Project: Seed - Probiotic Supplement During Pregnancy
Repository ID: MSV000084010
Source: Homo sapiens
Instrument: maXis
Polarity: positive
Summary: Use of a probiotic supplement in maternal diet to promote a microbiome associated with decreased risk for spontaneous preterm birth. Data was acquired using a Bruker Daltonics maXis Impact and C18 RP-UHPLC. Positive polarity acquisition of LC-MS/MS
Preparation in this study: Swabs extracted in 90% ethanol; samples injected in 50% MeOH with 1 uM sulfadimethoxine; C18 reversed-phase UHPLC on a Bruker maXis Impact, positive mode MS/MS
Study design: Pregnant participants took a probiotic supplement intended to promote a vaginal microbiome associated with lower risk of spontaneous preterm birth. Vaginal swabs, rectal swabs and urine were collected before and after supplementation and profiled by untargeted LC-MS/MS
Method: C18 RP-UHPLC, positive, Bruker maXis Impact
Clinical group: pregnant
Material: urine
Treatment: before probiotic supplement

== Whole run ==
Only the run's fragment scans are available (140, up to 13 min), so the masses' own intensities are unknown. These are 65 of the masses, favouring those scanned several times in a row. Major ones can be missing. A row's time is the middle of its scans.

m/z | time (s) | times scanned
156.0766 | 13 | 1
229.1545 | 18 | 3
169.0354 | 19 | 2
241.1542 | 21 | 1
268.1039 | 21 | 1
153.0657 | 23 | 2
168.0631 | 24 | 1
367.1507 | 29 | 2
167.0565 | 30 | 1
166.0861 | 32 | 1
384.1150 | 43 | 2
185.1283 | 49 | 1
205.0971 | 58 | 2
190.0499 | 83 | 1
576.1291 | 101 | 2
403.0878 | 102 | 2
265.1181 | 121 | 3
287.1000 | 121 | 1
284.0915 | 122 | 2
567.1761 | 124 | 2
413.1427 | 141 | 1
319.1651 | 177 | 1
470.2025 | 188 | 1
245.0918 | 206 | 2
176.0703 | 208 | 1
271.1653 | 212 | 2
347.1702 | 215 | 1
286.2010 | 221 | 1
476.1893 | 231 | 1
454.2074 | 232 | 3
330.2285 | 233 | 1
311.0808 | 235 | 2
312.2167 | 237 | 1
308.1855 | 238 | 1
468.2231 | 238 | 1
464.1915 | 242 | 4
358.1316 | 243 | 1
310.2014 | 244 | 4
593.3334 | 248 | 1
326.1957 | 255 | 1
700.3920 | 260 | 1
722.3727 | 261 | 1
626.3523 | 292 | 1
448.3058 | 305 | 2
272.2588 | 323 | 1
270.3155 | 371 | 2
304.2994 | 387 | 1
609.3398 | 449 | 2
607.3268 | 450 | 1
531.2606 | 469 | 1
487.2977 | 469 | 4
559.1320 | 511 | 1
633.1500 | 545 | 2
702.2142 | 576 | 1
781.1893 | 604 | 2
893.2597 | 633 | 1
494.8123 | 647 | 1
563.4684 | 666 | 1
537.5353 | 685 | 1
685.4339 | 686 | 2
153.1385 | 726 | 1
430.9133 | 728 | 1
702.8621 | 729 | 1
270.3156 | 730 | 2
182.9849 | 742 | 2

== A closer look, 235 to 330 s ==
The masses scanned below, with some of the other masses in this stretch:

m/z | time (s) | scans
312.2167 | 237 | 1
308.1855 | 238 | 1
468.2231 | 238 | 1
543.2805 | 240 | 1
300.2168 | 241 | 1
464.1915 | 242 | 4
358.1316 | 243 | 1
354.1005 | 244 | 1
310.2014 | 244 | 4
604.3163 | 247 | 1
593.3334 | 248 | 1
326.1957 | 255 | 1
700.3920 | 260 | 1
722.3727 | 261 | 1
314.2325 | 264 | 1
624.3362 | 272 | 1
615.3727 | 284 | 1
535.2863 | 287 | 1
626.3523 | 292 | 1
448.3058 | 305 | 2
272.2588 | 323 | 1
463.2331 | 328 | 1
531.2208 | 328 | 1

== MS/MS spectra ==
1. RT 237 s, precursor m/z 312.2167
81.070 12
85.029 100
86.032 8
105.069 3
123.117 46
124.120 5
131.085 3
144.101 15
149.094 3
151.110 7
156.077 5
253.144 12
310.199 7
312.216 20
CAR 10:2, C17H29NO4, [M+H]+; acylcarnitine by its class-specific fragments.
Peak formulas, by exact mass:
81.070 C6H9+
85.029 C4H5O2+
123.117 C9H15+ (C8H15NO4 lost)
144.101 C7H14NO2+ (C10H16O2 lost)
253.144 C14H21O4+ (C3H9N lost)
312.216 precursor

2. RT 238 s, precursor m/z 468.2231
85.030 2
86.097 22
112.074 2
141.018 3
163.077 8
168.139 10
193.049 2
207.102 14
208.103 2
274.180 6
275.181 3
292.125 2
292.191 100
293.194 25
Ion C23H34NO9+, likely [M+H]+ of C23H33NO9; structure open. (p = 0.92).
Possible structures for C23H33NO9 [M+H]+ (probability):
COc1cc(CCCCC(=O)N2CCCCC2)ccc1OC1OC(C(=O)O)C(O)C(O)C1O (in silico): 0.20
none of these: 0.80
Peak formulas, by exact mass:
86.097 C5H12N+
168.139 C10H18NO+
207.102 C12H15O3+
274.180 C17H24NO2+ (C6H10O7 lost)
292.191 C17H26NO3+ (C6H8O6 lost)

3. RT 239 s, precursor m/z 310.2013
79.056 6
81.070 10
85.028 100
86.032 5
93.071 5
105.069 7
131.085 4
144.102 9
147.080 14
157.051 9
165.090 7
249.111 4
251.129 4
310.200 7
Lipid: CAR 10:3 (C17H27NO4, [M+H]+).
Peak formulas, by exact mass:
81.070 C6H9+
85.028 C4H5O2+
93.071 C7H9+
105.069 C8H9+
144.102 C7H14NO2+ (C10H14O2 lost)
147.080 C10H11O+ (C7H17NO3 lost)
165.090 C10H13O2+ (C7H15NO2 lost)
310.200 precursor

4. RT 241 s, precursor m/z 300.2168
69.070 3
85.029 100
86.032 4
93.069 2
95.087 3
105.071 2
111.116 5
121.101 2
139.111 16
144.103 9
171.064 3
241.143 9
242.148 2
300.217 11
Fragments are those of a acylcarnitine. Mass fits CAR 9:1, C16H29NO4, as [M+H]+.
Peak formulas, by exact mass:
85.029 C4H5O2+
111.116 C8H15+ (C8H15NO4 lost)
139.111 C9H15O+ (C7H15NO3 lost)
144.103 C7H14NO2+ (C9H16O2 lost)
241.143 C13H21O4+ (C3H9N lost)
300.217 precursor

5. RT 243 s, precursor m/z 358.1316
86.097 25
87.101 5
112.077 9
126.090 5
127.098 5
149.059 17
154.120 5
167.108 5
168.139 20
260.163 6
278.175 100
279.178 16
Ion C16H24NO6S+, likely [M+H]+ of C16H23NO6S; structure open. (p = 0.97).
Possible structures for C16H23NO6S [M+H]+ (probability):
Desmethyltetrahydropiperine sulfate, O=C(CCCCc1ccc(O)c(OS(=O)(=O)O)c1)N1CCCCC1: 0.42
O=C(CCCCc1ccc(OS(=O)(=O)O)c(O)c1)N1CCCCC1 (in silico): 0.07
none of these: 0.51
Peak formulas, by exact mass:
86.097 C5H12N+
149.059 C9H9O2+
168.139 C10H18NO+ (C6H6O5S lost)
278.175 C16H24NO3+ (SO3 lost)

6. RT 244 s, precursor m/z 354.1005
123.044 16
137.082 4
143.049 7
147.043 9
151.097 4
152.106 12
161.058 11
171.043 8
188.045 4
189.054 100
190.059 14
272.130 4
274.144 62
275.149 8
Ion C16H20NO6S+, likely [M+H]+ of C16H19NO6S; structure open. (p = 1.00).
Possible structures for C16H19NO6S [M+H]+ (probability):
O=C(C=CC=Cc1ccc(O)c(OS(=O)(=O)O)c1)N1CCCCC1 (in silico): 0.08
O=C(C=CC=Cc1ccc(OS(=O)(=O)O)c(O)c1)N1CCCCC1 (in silico): 0.07
none of these: 0.85
Peak formulas, by exact mass:
123.044 C7H7O2+
143.049 C10H7O+
152.106 C9H14NO+
171.043 C11H7O2+ (C5H13NO4S lost)
189.054 C11H9O3+ (C5H11NO3S lost)
274.144 C16H20NO3+ (SO3 lost)

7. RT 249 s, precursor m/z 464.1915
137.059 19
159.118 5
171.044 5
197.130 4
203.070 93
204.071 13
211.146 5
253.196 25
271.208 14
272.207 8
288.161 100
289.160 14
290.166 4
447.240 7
Ion C23H30NO9+, likely [M+H]+ of C23H29NO9; structure open. (p = 0.93).
Possible structures for C23H29NO9 [M+H]+ (probability):
COc1cc(C=CC=CC(=O)N2CCCCC2)ccc1OC1OC(C(=O)O)C(O)C(O)C1O (in silico): 0.20
none of these: 0.80
Peak formulas, by exact mass:
137.059 C8H9O2+
171.044 C11H7O2+
203.070 C12H11O3+
253.196 C19H25+
288.161 C17H22NO3+ (C6H8O6 lost)

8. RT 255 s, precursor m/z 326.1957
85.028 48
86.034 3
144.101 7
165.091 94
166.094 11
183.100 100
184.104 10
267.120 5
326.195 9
acylcarnitine; CAR 10:3;O; C17H27NO5; [M+H]+.
Peak formulas, by exact mass:
85.028 C4H5O2+
165.091 C10H13O2+ (C7H15NO3 lost)
326.195 precursor

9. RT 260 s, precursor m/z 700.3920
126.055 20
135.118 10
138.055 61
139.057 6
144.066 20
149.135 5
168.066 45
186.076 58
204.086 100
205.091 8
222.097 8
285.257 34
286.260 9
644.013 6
Ion C35H58NO13+, likely [M+H]+ of C35H57NO13; structure open. (p = 0.91). Class: Steroids and steroid derivatives.
Peak formulas, by exact mass:
126.055 C6H8NO2+
135.118 C10H15+
138.055 C7H8NO2+
144.066 C6H10NO3+
168.066 C8H10NO3+
186.076 C8H12NO4+
204.086 C8H14NO5+
222.097 C8H16NO6+
285.257 C21H33+

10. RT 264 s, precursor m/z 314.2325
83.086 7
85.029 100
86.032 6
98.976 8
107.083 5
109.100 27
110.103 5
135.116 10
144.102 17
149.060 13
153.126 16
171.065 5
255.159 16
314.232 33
acylcarnitine; CAR 10:1; C17H31NO4; [M+H]+.
Peak formulas, by exact mass:
83.086 C6H11+
85.029 C4H5O2+
109.100 C8H13+
135.116 C10H15+ (C7H17NO4 lost)
144.102 C7H14NO2+ (C10H18O2 lost)
149.060 C9H9O2+
171.065 C8H11O4+ (C9H21N lost)
255.159 C14H23O4+ (C3H9N lost)
314.232 precursor

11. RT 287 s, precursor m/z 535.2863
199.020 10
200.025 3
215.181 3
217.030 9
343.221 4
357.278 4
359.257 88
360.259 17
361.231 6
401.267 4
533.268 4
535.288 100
Ion C27H44NaO9+, likely [M+Na]+ of C27H44O9; structure open. (p = 0.97).
Possible structures for C27H44O9 [M+Na]+ (probability):
Pregnanetriol 3a-O-b-glucuronide, CC(O)C1(O)CCC2C3CCC4CC(OC5OC(C(=O)O)C(O)C(O)C5O)CCC4(C)C3CCC21C: 0.09
CC(O)C1CCC2C3CC(O)C4CC(OC5OC(C(=O)O)C(O)C(O)C5O)CCC4(C)C3CCC12C: 0.04
none of these: 0.87
Peak formulas, by exact mass:
199.020 C6H8NaO6+
535.288 precursor

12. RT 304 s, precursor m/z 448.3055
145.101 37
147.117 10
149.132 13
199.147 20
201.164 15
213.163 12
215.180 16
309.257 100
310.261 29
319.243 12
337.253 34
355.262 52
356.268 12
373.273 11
The ion is C26H42NO5+. (p = 1.00).
Peak formulas, by exact mass:
145.101 C11H13+
147.117 C11H15+
149.132 C11H17+
199.147 C15H19+
201.164 C15H21+
213.163 C16H21+
215.180 C16H23+
309.257 C23H33+ (C3H9NO5 lost)
319.243 C24H31+
337.253 C24H33O+
355.262 C24H35O2+ (C2H7NO3 lost)
373.273 C24H37O3+ (C2H5NO2 lost)

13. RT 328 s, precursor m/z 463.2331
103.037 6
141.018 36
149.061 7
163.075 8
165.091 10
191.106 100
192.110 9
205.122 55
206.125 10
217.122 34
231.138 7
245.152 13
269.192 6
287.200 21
The ion is C25H35O8+. (p = 0.98).
Peak formulas, by exact mass:
141.018 C6H5O4+
149.061 C9H9O2+
163.075 C10H11O2+
165.091 C10H13O2+
191.106 C12H15O2+
205.122 C13H17O2+
217.122 C14H17O2+
231.138 C15H19O2+
245.152 C16H21O2+
287.200 C19H27O2+ (C6H8O6 lost)

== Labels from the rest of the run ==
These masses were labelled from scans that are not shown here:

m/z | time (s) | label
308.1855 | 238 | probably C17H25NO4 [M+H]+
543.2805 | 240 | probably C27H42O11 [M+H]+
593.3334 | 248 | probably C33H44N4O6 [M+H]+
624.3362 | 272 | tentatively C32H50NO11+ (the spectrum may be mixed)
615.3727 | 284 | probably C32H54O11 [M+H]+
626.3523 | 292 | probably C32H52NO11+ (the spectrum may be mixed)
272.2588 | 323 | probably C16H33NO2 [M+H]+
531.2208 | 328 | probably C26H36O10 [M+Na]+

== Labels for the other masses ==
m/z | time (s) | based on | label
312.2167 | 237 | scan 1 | CAR 10:2, C17H29NO4 [M+H]+
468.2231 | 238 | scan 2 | probably C23H33NO9 [M+H]+
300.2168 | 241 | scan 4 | CAR 9:1, C16H29NO4 [M+H]+
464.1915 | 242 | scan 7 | probably C23H29NO9 [M+H]+
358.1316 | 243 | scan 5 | probably C16H23NO6S [M+H]+
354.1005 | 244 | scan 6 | probably C16H19NO6S [M+H]+
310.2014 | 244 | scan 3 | CAR 10:3, C17H27NO4 [M+H]+
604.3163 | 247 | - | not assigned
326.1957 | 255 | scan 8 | CAR 10:3;O, C17H27NO5 [M+H]+
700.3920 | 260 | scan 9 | probably C35H57NO13 [M+H]+
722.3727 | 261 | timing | probably [M+Na]+ of the molecule that gives 700.3920 (C35H57NO13)
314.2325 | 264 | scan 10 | CAR 10:1, C17H31NO4 [M+H]+
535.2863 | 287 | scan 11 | probably C27H44O9 [M+Na]+
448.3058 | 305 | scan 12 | C26H42NO5+
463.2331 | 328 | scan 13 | C25H35O8+

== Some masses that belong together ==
- At 260 s, 2 masses probably come from one molecule, C35H57NO13: 700.3920 [M+H]+ and 722.3727 [M+Na]+.